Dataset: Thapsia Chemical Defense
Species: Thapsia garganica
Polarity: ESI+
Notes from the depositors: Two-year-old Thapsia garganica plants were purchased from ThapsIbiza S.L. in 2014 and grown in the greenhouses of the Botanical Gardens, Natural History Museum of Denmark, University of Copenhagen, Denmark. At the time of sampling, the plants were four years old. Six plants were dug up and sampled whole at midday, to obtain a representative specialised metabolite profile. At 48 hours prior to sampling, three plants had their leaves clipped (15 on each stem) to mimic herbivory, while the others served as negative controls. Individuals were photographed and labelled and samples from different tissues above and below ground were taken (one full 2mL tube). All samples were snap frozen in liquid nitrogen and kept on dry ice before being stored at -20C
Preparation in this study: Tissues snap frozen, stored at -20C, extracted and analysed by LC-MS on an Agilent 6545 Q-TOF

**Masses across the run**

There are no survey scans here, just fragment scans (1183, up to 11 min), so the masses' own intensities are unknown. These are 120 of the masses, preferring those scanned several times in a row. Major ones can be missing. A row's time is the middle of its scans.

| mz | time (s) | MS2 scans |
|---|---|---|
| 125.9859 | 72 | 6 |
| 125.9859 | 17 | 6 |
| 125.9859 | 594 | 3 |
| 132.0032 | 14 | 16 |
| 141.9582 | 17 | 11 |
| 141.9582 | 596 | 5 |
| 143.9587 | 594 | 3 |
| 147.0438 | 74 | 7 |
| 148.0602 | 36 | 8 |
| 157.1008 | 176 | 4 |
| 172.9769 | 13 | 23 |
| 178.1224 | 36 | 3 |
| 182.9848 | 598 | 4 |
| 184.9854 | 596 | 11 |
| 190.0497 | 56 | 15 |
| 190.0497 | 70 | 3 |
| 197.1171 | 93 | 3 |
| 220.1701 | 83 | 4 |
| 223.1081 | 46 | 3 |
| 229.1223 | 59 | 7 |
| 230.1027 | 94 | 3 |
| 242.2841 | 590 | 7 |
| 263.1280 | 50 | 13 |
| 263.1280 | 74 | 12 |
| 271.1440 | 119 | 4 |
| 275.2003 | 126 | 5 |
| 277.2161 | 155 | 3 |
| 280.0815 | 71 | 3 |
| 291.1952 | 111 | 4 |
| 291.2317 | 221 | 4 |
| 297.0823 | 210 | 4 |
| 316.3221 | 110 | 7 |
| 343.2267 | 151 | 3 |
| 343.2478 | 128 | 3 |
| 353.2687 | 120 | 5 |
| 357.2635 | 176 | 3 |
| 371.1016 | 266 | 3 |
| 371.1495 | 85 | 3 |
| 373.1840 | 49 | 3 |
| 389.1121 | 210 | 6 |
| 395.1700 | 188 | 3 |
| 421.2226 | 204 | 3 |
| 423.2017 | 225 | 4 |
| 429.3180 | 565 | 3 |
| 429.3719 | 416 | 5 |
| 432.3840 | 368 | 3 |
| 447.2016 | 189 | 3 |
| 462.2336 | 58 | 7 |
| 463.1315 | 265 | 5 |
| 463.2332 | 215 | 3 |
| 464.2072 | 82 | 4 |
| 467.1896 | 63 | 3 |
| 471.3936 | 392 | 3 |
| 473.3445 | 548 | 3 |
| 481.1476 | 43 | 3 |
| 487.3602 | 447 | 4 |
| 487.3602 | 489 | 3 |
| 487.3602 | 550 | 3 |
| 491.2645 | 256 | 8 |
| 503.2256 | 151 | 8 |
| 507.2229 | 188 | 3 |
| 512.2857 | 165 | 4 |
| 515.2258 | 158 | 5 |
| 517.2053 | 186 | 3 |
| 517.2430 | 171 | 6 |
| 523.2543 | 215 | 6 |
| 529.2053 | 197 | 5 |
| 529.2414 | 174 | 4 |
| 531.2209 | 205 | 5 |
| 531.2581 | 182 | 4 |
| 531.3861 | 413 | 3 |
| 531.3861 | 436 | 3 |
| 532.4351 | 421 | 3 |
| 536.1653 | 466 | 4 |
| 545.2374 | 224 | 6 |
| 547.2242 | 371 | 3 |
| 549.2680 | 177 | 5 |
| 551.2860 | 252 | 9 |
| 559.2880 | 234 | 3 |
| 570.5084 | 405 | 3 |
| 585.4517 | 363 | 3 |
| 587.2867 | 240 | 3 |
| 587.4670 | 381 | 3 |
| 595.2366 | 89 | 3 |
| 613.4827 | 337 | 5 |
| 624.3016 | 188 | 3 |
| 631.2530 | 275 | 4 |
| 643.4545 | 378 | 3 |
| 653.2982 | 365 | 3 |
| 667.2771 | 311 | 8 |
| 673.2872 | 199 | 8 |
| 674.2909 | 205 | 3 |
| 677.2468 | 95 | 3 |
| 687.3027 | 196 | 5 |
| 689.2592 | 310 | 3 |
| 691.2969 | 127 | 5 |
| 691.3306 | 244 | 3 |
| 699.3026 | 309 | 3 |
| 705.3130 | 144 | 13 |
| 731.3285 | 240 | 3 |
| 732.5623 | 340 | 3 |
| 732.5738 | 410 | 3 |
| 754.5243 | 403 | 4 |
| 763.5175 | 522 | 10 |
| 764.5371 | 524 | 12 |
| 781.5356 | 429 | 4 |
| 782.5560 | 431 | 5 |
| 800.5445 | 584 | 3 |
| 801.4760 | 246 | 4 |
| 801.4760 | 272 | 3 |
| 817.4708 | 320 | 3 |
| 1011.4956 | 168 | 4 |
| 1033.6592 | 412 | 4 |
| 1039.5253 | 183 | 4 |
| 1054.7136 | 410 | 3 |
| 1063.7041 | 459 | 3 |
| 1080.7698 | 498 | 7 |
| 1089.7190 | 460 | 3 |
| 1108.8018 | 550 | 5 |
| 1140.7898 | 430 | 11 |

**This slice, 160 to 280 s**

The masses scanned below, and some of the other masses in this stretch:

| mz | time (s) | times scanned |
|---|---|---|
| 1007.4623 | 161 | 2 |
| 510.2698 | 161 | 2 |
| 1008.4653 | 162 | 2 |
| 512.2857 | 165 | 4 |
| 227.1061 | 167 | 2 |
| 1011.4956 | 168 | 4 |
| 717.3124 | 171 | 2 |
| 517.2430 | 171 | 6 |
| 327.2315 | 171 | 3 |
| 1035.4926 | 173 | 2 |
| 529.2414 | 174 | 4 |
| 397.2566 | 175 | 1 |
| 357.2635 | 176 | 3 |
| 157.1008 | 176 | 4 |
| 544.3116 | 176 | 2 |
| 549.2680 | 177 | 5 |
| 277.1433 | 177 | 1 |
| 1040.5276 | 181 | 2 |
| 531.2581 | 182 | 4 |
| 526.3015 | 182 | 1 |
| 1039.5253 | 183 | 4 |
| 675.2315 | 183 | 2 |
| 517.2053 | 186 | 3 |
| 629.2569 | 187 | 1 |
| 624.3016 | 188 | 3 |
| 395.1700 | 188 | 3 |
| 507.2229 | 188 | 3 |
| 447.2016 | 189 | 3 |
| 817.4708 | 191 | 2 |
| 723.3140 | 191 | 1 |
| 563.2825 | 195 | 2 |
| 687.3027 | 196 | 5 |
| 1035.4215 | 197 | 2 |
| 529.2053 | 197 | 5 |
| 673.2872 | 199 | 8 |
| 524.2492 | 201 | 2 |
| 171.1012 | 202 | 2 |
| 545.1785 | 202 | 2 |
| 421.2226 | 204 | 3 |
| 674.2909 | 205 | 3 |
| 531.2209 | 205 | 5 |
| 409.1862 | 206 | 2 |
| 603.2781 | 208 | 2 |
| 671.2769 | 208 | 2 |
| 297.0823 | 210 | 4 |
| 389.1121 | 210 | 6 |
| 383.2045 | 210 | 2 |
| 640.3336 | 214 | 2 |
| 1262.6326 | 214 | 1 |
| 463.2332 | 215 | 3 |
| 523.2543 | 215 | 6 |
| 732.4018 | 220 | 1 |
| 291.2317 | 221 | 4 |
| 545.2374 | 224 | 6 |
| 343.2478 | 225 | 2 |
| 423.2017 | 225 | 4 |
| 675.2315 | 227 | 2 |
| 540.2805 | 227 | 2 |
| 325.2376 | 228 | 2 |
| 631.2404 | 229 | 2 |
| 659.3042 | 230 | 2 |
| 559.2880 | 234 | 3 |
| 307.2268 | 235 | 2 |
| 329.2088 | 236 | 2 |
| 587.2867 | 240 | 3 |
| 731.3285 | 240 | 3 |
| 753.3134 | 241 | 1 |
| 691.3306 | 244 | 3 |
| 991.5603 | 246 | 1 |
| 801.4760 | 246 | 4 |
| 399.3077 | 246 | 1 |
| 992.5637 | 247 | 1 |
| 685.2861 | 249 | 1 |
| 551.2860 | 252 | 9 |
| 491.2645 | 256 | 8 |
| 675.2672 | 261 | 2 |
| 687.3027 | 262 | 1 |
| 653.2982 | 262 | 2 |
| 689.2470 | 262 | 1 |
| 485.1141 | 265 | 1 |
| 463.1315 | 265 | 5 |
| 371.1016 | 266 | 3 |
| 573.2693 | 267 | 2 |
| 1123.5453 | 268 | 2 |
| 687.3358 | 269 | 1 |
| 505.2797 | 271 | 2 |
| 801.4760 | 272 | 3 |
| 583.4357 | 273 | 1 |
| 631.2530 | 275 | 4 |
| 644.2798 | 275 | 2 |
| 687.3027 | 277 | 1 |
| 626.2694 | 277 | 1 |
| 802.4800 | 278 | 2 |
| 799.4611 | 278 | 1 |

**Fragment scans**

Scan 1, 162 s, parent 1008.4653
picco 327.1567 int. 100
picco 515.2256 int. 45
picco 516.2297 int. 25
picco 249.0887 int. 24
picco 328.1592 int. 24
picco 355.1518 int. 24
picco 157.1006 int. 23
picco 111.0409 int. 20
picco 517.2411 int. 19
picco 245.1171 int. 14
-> Tentative composition C52H72NaO18+. What was isolated is the M+1 isotope of that ion.

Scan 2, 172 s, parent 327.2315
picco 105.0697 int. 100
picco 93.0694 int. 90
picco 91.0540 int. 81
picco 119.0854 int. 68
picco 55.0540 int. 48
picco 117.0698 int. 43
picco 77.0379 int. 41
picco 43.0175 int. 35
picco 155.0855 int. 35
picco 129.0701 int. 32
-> Tentative composition C22H31O2+.
Possible structures for C22H30O2 [M+H]+ (probability): 0.07 Promegestone, CCC(=O)C1(C)CCC2C3CCC4=CC(=O)CCC4=C3CCC21C; 0.05 3b-Hydroxydesogestrel, C#CC1(O)CCC2C3CCC4=CC(O)CCC4C3C(=C)CC21CC; 0.88 not listed
Peak formulas, by exact mass: 155.0855 C12H11+; 129.0701 C10H9+; 119.0854 C9H11+; 117.0698 C9H9+; 105.0697 C8H9+; 93.0694 C7H9+; 91.0540 C7H7+; 77.0379 C6H5+; 55.0540 C4H7+; 43.0175 C2H3O+

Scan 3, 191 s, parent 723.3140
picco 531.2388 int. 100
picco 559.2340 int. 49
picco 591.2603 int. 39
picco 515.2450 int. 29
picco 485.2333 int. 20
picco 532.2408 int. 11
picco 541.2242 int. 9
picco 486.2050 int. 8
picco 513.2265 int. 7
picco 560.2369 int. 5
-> Formula candidates: C43H47O10+ 0.15. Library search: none.

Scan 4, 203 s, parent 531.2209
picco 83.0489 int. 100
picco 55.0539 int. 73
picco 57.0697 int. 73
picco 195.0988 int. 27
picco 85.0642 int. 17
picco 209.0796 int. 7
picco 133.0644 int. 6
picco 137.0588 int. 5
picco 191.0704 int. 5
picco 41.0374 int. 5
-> Tentatively CC=C(C)C(=O)OC(c1cc(OC)c2c(c1)OCO2)C(C)OC(=O)C(C)(O)C(C)OC(=O)CC(C)C or a related isomer (C26H36O10, [M+Na]+). Likely class: Benzodioxoles.
Possible structures for C26H36O10 [M+Na]+ (probability): 0.34 CC=C(C)C(=O)OC(c1cc(OC)c2c(c1)OCO2)C(C)OC(=O)C(C)(O)C(C)OC(=O)CC(C)C; 0.15 CC=C(C)C(=O)OC(c1cc(OC)c2c(c1)OCO2)C(C)OC(=O)C(C)(O)C(C)OC(=O)C(C)CC; 0.05 COc1cc(C(OC(=O)C=C(C)C)C(C)OC(=O)C(C)(O)C(C)OC(=O)CC(C)C)cc2c1OCO2; 0.46 not listed
Peak formulas, by exact mass: 209.0796 C11H13O4+; 195.0988 C9H16NaO3+; 191.0704 C11H11O3+; 137.0588 C8H9O2+; 133.0644 C9H9O+; 85.0642 C5H9O+; 83.0489 C5H7O+; 57.0697 C4H9+; 55.0539 C4H7+; 41.0374 C3H5+

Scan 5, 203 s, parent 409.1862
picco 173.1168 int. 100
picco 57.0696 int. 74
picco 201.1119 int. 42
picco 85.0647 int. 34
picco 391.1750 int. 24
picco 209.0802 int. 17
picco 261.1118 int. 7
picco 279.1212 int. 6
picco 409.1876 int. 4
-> Tentative composition C21H29O8+.
Peak formulas, by exact mass: 409.1876 C21H29O8+ precursor; 391.1750 C21H27O7+ loss of H2O; 279.1212 C15H19O5+; 261.1118 C15H17O4+; 209.0802 C11H13O4+; 201.1119 C10H17O4+; 173.1168 C9H17O3+; 85.0647 C5H9O+; 57.0696 C4H9+

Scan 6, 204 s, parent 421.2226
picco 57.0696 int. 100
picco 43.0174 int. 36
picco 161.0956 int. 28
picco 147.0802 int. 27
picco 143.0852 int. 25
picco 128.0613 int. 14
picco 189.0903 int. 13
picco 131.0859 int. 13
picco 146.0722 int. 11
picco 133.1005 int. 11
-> Ion C23H33O7+, likely [M+H]+ of C23H32O7; structure open.
Peak formulas, by exact mass: 189.0903 C12H13O2+; 161.0956 C11H13O+; 147.0802 C10H11O+; 146.0722 C10H10O+•; 143.0852 C11H11+; 133.1005 C10H13+; 131.0859 C10H11+; 128.0613 C10H8+•; 57.0696 C4H9+; 43.0174 C2H3O+

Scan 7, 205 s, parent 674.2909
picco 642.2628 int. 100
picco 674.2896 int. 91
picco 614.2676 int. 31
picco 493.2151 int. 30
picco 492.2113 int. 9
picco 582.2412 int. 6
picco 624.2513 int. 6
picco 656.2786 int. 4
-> Ion C36H41N4O9+, likely [M+H]+ of C36H40N4O9; structure open. Likely class: Tetrapyrroles and derivatives. What was isolated is the M+1 isotope of that ion.

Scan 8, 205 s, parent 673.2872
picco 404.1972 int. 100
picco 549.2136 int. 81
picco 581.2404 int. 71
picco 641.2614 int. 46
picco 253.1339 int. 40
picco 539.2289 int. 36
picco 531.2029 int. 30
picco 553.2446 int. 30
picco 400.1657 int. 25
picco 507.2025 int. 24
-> Ion C36H41N4O9+, likely [M+H]+ of C36H40N4O9; structure open.
Peak formulas, by exact mass: 641.2614 C35H37N4O8+ loss of CH4O; 581.2404 C33H33N4O6+ loss of C3H8O3; 253.1339 C16H17N2O+

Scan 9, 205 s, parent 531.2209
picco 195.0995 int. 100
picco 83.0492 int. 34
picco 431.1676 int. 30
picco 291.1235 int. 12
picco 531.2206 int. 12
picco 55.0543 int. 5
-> Tentatively CC=C(C)C(=O)OC(c1cc(OC)c2c(c1)OCO2)C(C)OC(=O)C(C)(O)C(C)OC(=O)CC(C)C or a related isomer (C26H36O10, [M+Na]+). Likely class: Benzodioxoles.
Possible structures for C26H36O10 [M+Na]+ (probability): 0.37 CC=C(C)C(=O)OC(c1cc(OC)c2c(c1)OCO2)C(C)OC(=O)C(C)(O)C(C)OC(=O)CC(C)C; 0.26 CC=C(C)C(=O)OC(c1cc(OC)c2c(c1)OCO2)C(C)OC(=O)C(C)(O)C(C)OC(=O)C(C)CC; 0.07 COc1cc(C(OC(=O)C=C(C)C)C(C)OC(=O)C(C)(O)C(C)OC(=O)CC(C)C)cc2c1OCO2; 0.30 not listed
Peak formulas, by exact mass: 531.2206 C26H36NaO10+ precursor; 291.1235 C16H19O5+; 83.0492 C5H7O+; 55.0543 C4H7+

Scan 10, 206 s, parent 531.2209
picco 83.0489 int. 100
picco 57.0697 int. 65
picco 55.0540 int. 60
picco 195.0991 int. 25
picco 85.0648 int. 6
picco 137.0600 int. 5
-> Tentatively CC=C(C)C(=O)OC(c1cc(OC)c2c(c1)OCO2)C(C)OC(=O)C(C)(O)C(C)OC(=O)CC(C)C or a related isomer (C26H36O10, [M+Na]+). Likely class: Benzodioxoles.
Possible structures for C26H36O10 [M+Na]+ (probability): 0.34 CC=C(C)C(=O)OC(c1cc(OC)c2c(c1)OCO2)C(C)OC(=O)C(C)(O)C(C)OC(=O)CC(C)C; 0.15 CC=C(C)C(=O)OC(c1cc(OC)c2c(c1)OCO2)C(C)OC(=O)C(C)(O)C(C)OC(=O)C(C)CC; 0.05 COc1cc(C(OC(=O)C=C(C)C)C(C)OC(=O)C(C)(O)C(C)OC(=O)CC(C)C)cc2c1OCO2; 0.46 not listed
Peak formulas, by exact mass: 195.0991 C9H16NaO3+; 137.0600 C8H9O2+; 85.0648 C5H9O+; 83.0489 C5H7O+; 57.0697 C4H9+; 55.0540 C4H7+

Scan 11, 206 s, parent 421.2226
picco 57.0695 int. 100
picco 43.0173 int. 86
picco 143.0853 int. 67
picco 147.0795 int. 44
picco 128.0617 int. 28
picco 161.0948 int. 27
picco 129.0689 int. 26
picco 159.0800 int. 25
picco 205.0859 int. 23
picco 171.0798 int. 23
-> Ion C23H33O7+, likely [M+H]+ of C23H32O7; structure open.
Peak formulas, by exact mass: 205.0859 C12H13O3+; 171.0798 C12H11O+; 161.0948 C11H13O+; 159.0800 C11H11O+; 147.0795 C10H11O+; 143.0853 C11H11+; 129.0689 C10H9+; 128.0617 C10H8+•; 57.0695 C4H9+; 43.0173 C2H3O+

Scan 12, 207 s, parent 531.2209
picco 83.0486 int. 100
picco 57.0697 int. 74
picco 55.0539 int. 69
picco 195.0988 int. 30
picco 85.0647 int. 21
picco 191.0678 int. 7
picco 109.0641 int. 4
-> Tentatively CC=C(C)C(=O)OC(c1cc(OC)c2c(c1)OCO2)C(C)OC(=O)C(C)(O)C(C)OC(=O)CC(C)C or a related isomer (C26H36O10, [M+Na]+). Likely class: Benzodioxoles.
Possible structures for C26H36O10 [M+Na]+ (probability): 0.34 CC=C(C)C(=O)OC(c1cc(OC)c2c(c1)OCO2)C(C)OC(=O)C(C)(O)C(C)OC(=O)CC(C)C; 0.15 CC=C(C)C(=O)OC(c1cc(OC)c2c(c1)OCO2)C(C)OC(=O)C(C)(O)C(C)OC(=O)C(C)CC; 0.05 COc1cc(C(OC(=O)C=C(C)C)C(C)OC(=O)C(C)(O)C(C)OC(=O)CC(C)C)cc2c1OCO2; 0.46 not listed
Peak formulas, by exact mass: 195.0988 C9H16NaO3+; 191.0678 C9H12NaO3+; 109.0641 C7H9O+; 85.0647 C5H9O+; 83.0486 C5H7O+; 57.0697 C4H9+; 55.0539 C4H7+

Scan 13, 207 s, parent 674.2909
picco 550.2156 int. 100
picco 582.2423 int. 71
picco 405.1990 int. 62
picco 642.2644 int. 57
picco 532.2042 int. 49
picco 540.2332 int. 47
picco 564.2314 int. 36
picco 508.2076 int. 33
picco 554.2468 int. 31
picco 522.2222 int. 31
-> Ion C36H41N4O9+, likely [M+H]+ of C36H40N4O9; structure open. What was isolated is the M+1 isotope of that ion.

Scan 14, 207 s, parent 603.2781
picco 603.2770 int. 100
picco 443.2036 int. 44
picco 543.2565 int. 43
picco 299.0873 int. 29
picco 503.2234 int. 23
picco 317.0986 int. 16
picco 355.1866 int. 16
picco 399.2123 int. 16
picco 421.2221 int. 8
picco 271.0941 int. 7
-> [M+Na]+ of C30H44O11; best candidate, uncertain: CC=C(C)C(=O)OC1C(C)=C2C(C1OC(=O)CCCCCCC)C(C)(OC(C)=O)CC(O)C1(O)C2OC(=O)C1(C)O. Likely class: Carboxylic acids and derivatives.
Possible structures for C30H44O11 [M+Na]+ (probability): 0.59 CC=C(C)C(=O)OC1C(C)=C2C(C1OC(=O)CCCCCCC)C(C)(OC(C)=O)CC(O)C1(O)C2OC(=O)C1(C)O; 0.07 CC=C(C)C(=O)OC1C(C)=C2C(C1OC(=O)CCCCCCC)C(C)(OC(C)=O)CC1OC(=O)C(C)(O)C1(O)C2O; 0.34 not listed
Peak formulas, by exact mass: 603.2770 C30H44NaO11+ precursor; 421.2221 C23H33O7+; 399.2123 C22H32NaO5+; 355.1866 C20H28NaO4+; 317.0986 C15H18NaO6+; 299.0873 C15H16NaO5+

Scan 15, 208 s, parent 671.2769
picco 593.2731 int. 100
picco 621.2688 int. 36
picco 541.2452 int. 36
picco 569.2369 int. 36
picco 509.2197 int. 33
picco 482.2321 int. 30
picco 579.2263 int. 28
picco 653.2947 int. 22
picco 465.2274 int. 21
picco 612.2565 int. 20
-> Mass differences fit C6H10O5 to 509.2197. No confident formula. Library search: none.

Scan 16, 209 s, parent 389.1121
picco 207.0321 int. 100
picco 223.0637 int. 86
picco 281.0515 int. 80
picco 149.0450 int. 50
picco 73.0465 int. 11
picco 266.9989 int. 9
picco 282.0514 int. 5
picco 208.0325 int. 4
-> Likely siloxane background ion.

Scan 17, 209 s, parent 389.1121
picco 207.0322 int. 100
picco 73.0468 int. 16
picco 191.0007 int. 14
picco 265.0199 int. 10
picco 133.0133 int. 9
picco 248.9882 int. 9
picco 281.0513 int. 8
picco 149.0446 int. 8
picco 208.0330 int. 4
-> Likely siloxane background ion.

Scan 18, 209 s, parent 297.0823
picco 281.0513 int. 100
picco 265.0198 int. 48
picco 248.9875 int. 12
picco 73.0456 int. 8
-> Likely siloxane background ion.

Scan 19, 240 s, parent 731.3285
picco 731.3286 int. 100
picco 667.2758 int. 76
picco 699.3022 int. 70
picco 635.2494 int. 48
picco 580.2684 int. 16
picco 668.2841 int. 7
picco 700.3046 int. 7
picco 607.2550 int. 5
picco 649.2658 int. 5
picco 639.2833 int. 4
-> Ion C39H47N4O10+, likely [M+H]+ of C39H46N4O10; structure open.
Peak formulas, by exact mass: 731.3286 C39H47N4O10+ precursor; 699.3022 C38H43N4O9+ loss of CH4O; 667.2758 C37H39N4O8+; 649.2658 C37H37N4O7+; 639.2833 C36H39N4O7+ loss of C3H8O3; 635.2494 C36H35N4O7+; 580.2684 C36H38NO6+

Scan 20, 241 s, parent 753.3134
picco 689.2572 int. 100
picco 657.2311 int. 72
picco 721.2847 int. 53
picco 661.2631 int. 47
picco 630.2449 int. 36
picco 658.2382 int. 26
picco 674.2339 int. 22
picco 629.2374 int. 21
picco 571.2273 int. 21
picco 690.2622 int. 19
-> Comes out with scan 19, and the two masses fit one molecule, C39H46N4O10, as [M+H]+ there and [M+Na]+ here. That would make the ion C39H46N4NaO10+.
Peak formulas, by exact mass: 721.2847 C38H42N4NaO9+ loss of CH4O

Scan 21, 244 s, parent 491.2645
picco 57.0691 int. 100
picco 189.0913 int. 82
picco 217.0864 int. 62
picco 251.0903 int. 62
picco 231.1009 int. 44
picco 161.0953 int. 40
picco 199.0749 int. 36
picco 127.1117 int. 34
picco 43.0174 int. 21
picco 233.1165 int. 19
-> Ion C27H39O8+, likely [M+H]+ of C27H38O8; structure open. A better scan would help confirm this.
Peak formulas, by exact mass: 251.0903 C13H15O5+; 233.1165 C14H17O3+; 231.1009 C14H15O3+; 217.0864 C13H13O3+; 199.0749 C13H11O2+; 189.0913 C12H13O2+; 161.0953 C11H13O+; 127.1117 C8H15O+; 57.0691 C4H9+; 43.0174 C2H3O+

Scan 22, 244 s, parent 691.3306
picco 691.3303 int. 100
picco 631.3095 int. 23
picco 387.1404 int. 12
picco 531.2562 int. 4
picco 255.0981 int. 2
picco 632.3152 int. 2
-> [M+Na]+ of C34H52O13; best candidate, uncertain: CC=C(C)C(=O)OC1C(C)=C2C(C1OC(=O)CCCCCCC)C(C)(OC(C)=O)CC(OC(=O)CCC)C(O)(C(C)(O)C(=O)O)C2O.
Possible structures for C34H52O13 [M+Na]+ (probability): 0.65 CC=C(C)C(=O)OC1C(C)=C2C(C1OC(=O)CCCCCCC)C(C)(OC(C)=O)CC(OC(=O)CCC)C(O)(C(C)(O)C(=O)O)C2O; 0.35 not listed
Peak formulas, by exact mass: 691.3303 C34H52NaO13+ precursor; 255.0981 C14H16NaO3+

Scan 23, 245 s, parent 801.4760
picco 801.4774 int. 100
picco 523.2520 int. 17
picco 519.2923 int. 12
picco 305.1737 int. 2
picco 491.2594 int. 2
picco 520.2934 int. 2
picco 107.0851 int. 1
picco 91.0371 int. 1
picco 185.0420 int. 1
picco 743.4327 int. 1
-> Tentative composition C43H70NaO12+.
Peak formulas, by exact mass: 801.4774 C43H70NaO12+ precursor; 185.0420 C6H10NaO5+; 107.0851 C8H11+

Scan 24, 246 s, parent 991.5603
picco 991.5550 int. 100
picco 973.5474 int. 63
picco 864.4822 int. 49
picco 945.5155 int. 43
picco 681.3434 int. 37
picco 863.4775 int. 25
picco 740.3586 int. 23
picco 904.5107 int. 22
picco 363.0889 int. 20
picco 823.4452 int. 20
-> Mass differences fit H2O to 973.5474, C2H6O to 945.5155. No confident formula. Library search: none.

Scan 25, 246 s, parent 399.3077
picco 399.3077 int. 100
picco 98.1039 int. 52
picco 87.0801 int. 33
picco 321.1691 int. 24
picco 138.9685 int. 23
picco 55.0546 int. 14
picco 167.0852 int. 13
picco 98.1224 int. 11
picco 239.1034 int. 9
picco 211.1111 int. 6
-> Tentative composition C21H44NaO5+. This ion alone may not settle the call.

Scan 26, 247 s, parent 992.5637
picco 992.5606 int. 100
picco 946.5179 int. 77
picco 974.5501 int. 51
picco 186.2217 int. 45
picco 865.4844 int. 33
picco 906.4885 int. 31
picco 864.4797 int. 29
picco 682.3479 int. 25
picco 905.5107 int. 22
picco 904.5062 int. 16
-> Mass differences fit H2O to 974.5501, C2H6O to 946.5179. No confident formula. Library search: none.

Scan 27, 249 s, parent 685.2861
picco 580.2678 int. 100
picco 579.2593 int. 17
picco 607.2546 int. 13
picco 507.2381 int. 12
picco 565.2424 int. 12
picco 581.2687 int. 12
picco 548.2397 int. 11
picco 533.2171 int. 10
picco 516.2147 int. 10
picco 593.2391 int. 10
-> Ion C37H41N4O9+, likely [M+H]+ of C37H40N4O9; structure open. Likely class: Tetrapyrroles and derivatives.
Peak formulas, by exact mass: 607.2546 C35H35N4O6+ loss of C2H6O3; 593.2391 C34H33N4O6+ loss of C3H8O3

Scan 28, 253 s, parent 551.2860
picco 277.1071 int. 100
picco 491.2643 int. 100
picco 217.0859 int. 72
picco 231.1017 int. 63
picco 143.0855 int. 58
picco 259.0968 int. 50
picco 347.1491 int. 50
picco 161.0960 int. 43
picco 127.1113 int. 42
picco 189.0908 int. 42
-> Tentative composition C29H43O10+.
Peak formulas, by exact mass: 491.2643 C27H39O8+ loss of C2H4O2; 347.1491 C19H23O6+; 277.1071 C15H17O5+; 259.0968 C15H15O4+; 231.1017 C14H15O3+; 217.0859 C13H13O3+; 189.0908 C12H13O2+; 161.0960 C11H13O+; 143.0855 C11H11+; 127.1113 C8H15O+

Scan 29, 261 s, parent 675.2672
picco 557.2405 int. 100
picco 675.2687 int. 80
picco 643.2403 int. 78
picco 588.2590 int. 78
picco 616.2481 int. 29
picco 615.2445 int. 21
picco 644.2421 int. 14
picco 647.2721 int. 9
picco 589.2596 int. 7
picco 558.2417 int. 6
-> Mass differences fit CH4O to 643.2403, C2H4O2 to 615.2445. Formula candidates: C34H43O14+ 0.19. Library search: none.

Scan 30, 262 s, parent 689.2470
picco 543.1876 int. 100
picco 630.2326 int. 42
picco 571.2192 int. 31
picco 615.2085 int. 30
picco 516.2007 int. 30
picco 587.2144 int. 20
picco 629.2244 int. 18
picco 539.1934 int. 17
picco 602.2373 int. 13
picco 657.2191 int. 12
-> Mass differences fit CH4O to 657.2191, C2H4O2 to 629.2244, C6H10O4 to 543.1876. Formula candidates: C34H41O15+ 0.16. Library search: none.

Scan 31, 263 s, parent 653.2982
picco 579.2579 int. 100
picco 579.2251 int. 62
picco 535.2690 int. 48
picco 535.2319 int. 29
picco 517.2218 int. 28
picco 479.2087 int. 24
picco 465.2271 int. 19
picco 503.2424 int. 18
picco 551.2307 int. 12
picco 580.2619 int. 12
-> Ion C37H41N4O7+, likely [M+H]+ of C37H40N4O7; structure open. Likely class: Tetrapyrroles and derivatives. A better scan would help confirm this.
Possible structures for C37H40N4O7 [M+H]+ (probability): 0.27 C=Cc1c(C)c2cc3nc(c4c5nc(cc6[nH]c(cc1[nH]2)c(C)c6CC)C(C)=C5C(=O)OC4(OC)C(=O)OC)C(CCC(=O)OC)C3C; 0.22 C=Cc1c2[nH]c(c1C)C=C1N=C(C(=C(O)C(=O)OC)C3=NC(=CC4=NC(=C2)C(C)=C4CC)C(C)=C3C(=O)OC)C(CCC(=O)OC)C1C; 0.03 CCC1=C(C=O)c2cc3[nH]c(cc4nc(c5c6[nH]c(cc1n2)c(C)c6C(=O)C5(OC)C(=O)OC)C(CCC(=O)OC)C4C)c(C)c3CC (in silico); 0.48 not listed
Peak formulas, by exact mass: 579.2579 C34H35N4O5+ loss of C3H6O2; 579.2251 C33H31N4O6+ loss of C4H10O; 551.2307 C32H31N4O5+; 535.2319 C32H31N4O4+

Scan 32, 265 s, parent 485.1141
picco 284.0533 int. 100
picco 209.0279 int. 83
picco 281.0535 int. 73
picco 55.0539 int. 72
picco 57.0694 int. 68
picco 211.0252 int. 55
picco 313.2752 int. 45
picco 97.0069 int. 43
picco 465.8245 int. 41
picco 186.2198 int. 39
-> By mass alone: 57.0694 C4H9+, 55.0539 C4H7+. No confident formula. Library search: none.

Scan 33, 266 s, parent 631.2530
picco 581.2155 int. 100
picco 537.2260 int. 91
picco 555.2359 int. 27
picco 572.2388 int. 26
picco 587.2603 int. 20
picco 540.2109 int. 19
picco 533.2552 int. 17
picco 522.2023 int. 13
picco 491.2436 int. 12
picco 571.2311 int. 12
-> Mass differences fit CO2 to 587.2603, C2H4O2 to 571.2311. Formula candidates: C36H39O10+ 0.66. The first would be C36H38O10 as [M+H]+. Under C36H39O10+: fragments: 587.2603 C35H39O8+, 581.2155 C35H33O8+, 571.2311 C34H35O8+, 555.2359 C34H35O7+, 537.2260 C34H33O6+, 533.2552 C32H37O7+, 491.2436 C30H35O6+. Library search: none.

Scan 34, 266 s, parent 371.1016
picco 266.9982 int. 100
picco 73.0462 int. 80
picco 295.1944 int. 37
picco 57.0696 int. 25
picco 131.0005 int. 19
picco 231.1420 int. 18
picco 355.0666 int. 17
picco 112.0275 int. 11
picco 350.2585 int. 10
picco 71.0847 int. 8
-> Likely siloxane background ion. A better scan would help confirm this.

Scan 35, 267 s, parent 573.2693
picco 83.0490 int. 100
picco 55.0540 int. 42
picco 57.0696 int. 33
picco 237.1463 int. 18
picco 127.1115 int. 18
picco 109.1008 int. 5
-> [M+Na]+ of C29H42O10, probably Neohelmanthicin B, CC=C(C)C(=O)OC(c1cc(OC)c2c(c1)OCO2)C(C)OC(=O)C(C)(O)C(C)OC(=O)CCCCCCC.
Possible structures for C29H42O10 [M+Na]+ (probability): 0.77 Neohelmanthicin B, CC=C(C)C(=O)OC(c1cc(OC)c2c(c1)OCO2)C(C)OC(=O)C(C)(O)C(C)OC(=O)CCCCCCC; 0.23 not listed
Peak formulas, by exact mass: 127.1115 C8H15O+; 109.1008 C8H13+; 83.0490 C5H7O+; 57.0696 C4H9+; 55.0540 C4H7+

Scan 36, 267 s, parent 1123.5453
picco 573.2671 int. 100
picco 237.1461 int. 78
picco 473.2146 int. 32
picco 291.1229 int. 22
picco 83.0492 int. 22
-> Appears at about the same time as scan 35, and together they fit one molecule, C29H42O10, as [M+Na]+ there and [2M+Na]+ here. That would make the ion C58H84NaO20+.
Peak formulas, by exact mass: 291.1229 C16H19O5+; 83.0492 C5H7O+

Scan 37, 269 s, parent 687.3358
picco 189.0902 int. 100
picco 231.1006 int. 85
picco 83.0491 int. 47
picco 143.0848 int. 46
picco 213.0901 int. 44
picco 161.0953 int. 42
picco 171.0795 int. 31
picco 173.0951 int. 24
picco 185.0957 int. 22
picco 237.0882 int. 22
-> Tentative composition C35H52NaO12+. A better scan would help confirm this.
Peak formulas, by exact mass: 237.0882 C14H14NaO2+; 231.1006 C14H15O3+; 213.0901 C14H13O2+; 189.0902 C12H13O2+; 185.0957 C13H13O+; 173.0951 C12H13O+; 171.0795 C12H11O+; 161.0953 C11H13O+; 143.0848 C11H11+; 83.0491 C5H7O+

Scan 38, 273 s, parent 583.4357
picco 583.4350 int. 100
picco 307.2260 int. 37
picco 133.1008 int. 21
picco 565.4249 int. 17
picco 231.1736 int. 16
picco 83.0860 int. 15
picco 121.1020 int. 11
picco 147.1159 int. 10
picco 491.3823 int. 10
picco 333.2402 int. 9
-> Tentative composition C37H59O5+.
Peak formulas, by exact mass: 583.4350 C37H59O5+ precursor; 565.4249 C37H57O4+ loss of H2O; 333.2402 C21H33O3+; 307.2260 C19H31O3+; 231.1736 C16H23O+; 147.1159 C11H15+; 133.1008 C10H13+; 121.1020 C9H13+; 83.0860 C6H11+

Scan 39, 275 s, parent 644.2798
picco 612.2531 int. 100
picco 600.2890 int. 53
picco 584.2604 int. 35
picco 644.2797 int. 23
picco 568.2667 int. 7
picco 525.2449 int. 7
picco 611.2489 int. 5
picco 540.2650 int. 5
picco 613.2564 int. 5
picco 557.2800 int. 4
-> Mass differences fit CH4O to 612.2531, CO2 to 600.2890, C2H4O2 to 584.2604. No confident formula. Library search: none.

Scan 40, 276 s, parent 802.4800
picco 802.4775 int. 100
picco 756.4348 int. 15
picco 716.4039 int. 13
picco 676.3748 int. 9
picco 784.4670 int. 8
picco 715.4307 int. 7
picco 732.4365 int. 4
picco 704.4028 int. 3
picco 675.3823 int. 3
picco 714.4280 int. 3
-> Mass differences fit H2O to 784.4670, C2H6O to 756.4348. No confident formula. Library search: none.

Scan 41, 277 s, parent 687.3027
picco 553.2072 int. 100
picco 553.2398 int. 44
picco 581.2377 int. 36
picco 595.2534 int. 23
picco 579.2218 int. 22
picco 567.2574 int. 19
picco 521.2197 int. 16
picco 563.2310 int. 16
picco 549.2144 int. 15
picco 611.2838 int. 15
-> Ion C37H43N4O9+, likely [M+H]+ of C37H42N4O9; structure open.
Peak formulas, by exact mass: 611.2838 C35H39N4O6+ loss of C2H4O3; 595.2534 C34H35N4O6+ loss of C3H8O3; 581.2377 C33H33N4O6+; 563.2310 C35H33NO6+•

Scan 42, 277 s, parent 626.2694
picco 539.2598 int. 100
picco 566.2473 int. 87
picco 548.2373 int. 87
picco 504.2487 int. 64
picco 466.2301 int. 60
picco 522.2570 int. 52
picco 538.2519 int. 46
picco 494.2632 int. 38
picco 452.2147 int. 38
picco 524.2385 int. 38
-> Mass differences fit C2H4O2 to 566.2473. Formula candidates: C32H40N3O10+ 0.23. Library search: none.

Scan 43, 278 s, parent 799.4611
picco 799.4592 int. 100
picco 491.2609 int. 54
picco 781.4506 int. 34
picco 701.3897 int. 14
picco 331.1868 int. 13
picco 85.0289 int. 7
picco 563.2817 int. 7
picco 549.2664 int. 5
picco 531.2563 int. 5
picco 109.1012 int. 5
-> Ion C43H68NaO12+, likely [M+Na]+ of C43H68O12; structure open.
Peak formulas, by exact mass: 799.4592 C43H68NaO12+ precursor; 781.4506 C43H66NaO11+ loss of H2O; 331.1868 C18H28NaO4+; 109.1012 C8H13+; 85.0289 C4H5O2+

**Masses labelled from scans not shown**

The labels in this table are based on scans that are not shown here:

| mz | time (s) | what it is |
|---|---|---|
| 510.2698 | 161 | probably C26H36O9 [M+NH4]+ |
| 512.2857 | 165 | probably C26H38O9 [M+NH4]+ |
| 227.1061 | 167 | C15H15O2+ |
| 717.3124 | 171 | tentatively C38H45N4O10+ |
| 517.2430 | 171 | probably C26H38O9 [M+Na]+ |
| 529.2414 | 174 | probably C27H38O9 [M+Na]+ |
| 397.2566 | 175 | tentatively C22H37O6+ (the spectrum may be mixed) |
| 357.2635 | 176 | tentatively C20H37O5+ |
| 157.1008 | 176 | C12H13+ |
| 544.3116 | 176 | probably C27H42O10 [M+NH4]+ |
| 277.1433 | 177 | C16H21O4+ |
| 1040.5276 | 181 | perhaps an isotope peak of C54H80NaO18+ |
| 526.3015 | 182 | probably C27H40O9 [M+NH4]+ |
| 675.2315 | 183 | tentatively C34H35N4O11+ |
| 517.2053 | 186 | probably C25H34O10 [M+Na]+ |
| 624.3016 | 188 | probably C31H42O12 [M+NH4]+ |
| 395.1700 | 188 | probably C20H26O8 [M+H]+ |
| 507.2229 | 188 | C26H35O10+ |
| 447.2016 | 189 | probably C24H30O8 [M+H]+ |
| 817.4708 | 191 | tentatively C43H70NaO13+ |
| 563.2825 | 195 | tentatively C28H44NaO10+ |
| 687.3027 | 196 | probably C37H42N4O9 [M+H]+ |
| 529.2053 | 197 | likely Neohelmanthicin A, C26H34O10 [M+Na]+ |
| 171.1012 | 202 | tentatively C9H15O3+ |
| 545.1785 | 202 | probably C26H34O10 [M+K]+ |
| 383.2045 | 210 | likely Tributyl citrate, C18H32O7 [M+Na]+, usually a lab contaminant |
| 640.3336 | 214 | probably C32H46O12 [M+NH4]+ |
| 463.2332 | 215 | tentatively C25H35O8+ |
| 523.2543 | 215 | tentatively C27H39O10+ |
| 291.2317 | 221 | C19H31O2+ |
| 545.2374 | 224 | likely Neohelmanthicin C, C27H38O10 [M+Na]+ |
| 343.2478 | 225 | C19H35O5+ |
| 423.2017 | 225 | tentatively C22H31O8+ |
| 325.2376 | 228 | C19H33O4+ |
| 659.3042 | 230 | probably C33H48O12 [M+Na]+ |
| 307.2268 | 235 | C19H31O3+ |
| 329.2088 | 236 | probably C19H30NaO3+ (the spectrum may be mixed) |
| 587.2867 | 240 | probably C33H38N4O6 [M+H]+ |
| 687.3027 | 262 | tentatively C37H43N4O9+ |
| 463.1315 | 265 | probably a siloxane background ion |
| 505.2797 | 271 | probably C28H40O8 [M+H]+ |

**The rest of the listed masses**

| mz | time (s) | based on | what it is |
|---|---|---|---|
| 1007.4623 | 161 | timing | probably [2M+Na]+ of the molecule that gives 510.2698 (C26H36O9) |
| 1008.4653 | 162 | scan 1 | perhaps an isotope peak of C52H72NaO18+ |
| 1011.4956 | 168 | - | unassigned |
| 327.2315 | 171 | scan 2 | tentatively C22H31O2+ |
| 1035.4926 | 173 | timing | probably [2M+Na]+ of the molecule that gives 529.2414 (C27H38O9) |
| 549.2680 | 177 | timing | probably [M+Na]+ of the molecule that gives 544.3116 (C27H42O10) |
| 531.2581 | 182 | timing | probably [M+Na]+ of the molecule that gives 526.3015 (C27H40O9) |
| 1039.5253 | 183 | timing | probably [2M+Na]+ of the molecule that gives 526.3015 (C27H40O9) |
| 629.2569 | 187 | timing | probably [M+Na]+ of the molecule that gives 624.3016 (C31H42O12) |
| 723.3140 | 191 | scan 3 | unassigned |
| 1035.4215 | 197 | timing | probably [2M+Na]+ of the molecule that gives 529.2053 (likely Neohelmanthicin A) |
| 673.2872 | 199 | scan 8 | probably C36H40N4O9 [M+H]+ |
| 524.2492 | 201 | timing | probably [M+NH4]+ of the molecule that gives 529.2053 (likely Neohelmanthicin A) |
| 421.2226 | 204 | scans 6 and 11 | probably C23H32O7 [M+H]+ |
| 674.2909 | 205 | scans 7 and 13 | perhaps an isotope peak of C36H41N4O9+ |
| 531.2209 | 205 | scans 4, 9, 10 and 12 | tentatively CC=C(C)C(=O)OC(c1cc(OC)c2c(c1)OCO2)C(C)OC(=O)C(C)(O)C(C)OC(=O)CC(C)C or an isomer, C26H36O10 [M+Na]+ |
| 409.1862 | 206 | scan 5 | tentatively C21H29O8+ |
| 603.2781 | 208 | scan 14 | tentatively CC=C(C)C(=O)OC1C(C)=C2C(C1OC(=O)CCCCCCC)C(C)(OC(C)=O)CC(O)C1(O)C2OC(=O)C1(C)O, C30H44O11 [M+Na]+ |
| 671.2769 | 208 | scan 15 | unassigned |
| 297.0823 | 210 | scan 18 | probably a siloxane background ion |
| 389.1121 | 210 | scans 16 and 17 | probably a siloxane background ion |
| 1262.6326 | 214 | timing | probably [2M+NH4]+ of the molecule that gives 640.3336 (C32H46O12) |
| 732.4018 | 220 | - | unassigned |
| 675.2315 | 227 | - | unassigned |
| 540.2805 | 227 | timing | probably [M+NH4]+ of the molecule that gives 545.2374 (likely Neohelmanthicin C) |
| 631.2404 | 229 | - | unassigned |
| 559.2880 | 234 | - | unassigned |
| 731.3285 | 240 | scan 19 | probably C39H46N4O10 [M+H]+ |
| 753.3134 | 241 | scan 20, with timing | probably [M+Na]+ of the molecule that gives 731.3285 (C39H46N4O10) |
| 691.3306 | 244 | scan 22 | tentatively CC=C(C)C(=O)OC1C(C)=C2C(C1OC(=O)CCCCCCC)C(C)(OC(C)=O)CC(OC(=O)CCC)C(O)(C(C)(O)C(=O)O)C2O, C34H52O13 [M+Na]+ |
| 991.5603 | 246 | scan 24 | unassigned |
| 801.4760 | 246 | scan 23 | tentatively C43H70NaO12+ |
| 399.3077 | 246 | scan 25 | tentatively C21H44NaO5+ |
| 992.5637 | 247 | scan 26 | unassigned |
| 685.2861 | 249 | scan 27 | probably C37H40N4O9 [M+H]+ |
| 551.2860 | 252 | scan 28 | tentatively C29H43O10+ |
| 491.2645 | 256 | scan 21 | probably C27H38O8 [M+H]+ |
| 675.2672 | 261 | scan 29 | unassigned |
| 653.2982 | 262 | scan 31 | probably C37H40N4O7 [M+H]+ |
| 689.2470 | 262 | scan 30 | unassigned |
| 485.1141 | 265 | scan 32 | unassigned |
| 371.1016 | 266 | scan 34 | probably a siloxane background ion |
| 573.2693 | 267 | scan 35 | likely Neohelmanthicin B, C29H42O10 [M+Na]+ |
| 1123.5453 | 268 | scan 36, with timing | probably [2M+Na]+ of the molecule that gives 573.2693 (likely Neohelmanthicin B) |
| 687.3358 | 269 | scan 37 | tentatively C35H52NaO12+ |
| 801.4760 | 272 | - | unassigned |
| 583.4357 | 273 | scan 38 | tentatively C37H59O5+ |
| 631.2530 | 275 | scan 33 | unassigned |
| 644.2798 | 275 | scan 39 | unassigned |
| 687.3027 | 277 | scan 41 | probably C37H42N4O9 [M+H]+ |
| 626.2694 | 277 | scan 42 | unassigned |
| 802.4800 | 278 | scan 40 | unassigned |
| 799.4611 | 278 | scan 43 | probably C43H68O12 [M+Na]+ |

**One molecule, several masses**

- At 161 s, 2 masses probably come from one molecule, C26H36O9: 510.2698 [M+NH4]+ and 1007.4623 [2M+Na]+.
- At 174 s, 2 masses probably come from one molecule, C27H38O9: 529.2414 [M+Na]+ and 1035.4926 [2M+Na]+.
- At 176 s, 2 masses probably come from one molecule, C27H42O10: 544.3116 [M+NH4]+ and 549.2680 [M+Na]+.
- At 182 s, 3 masses probably come from one molecule, C27H40O9: 526.3015 [M+NH4]+, 531.2581 [M+Na]+ and 1039.5253 [2M+Na]+.
- At 188 s, 2 masses probably come from one molecule, C31H42O12: 624.3016 [M+NH4]+ and 629.2569 [M+Na]+.
- At 197 s, 3 masses probably come from one molecule, likely Neohelmanthicin A (C26H34O10): 529.2053 [M+Na]+, 524.2492 [M+NH4]+ and 1035.4215 [2M+Na]+.
- At 214 s, 2 masses probably come from one molecule, C32H46O12: 640.3336 [M+NH4]+ and 1262.6326 [2M+NH4]+.
- At 224 s, 2 masses probably come from one molecule, likely Neohelmanthicin C (C27H38O10): 545.2374 [M+Na]+ and 540.2805 [M+NH4]+.
- At 240 s, 2 masses probably come from one molecule, C39H46N4O10: 731.3285 [M+H]+ and 753.3134 [M+Na]+.
- At 267 s, 2 masses probably come from one molecule, likely Neohelmanthicin B (C29H42O10): 573.2693 [M+Na]+ and 1123.5453 [2M+Na]+.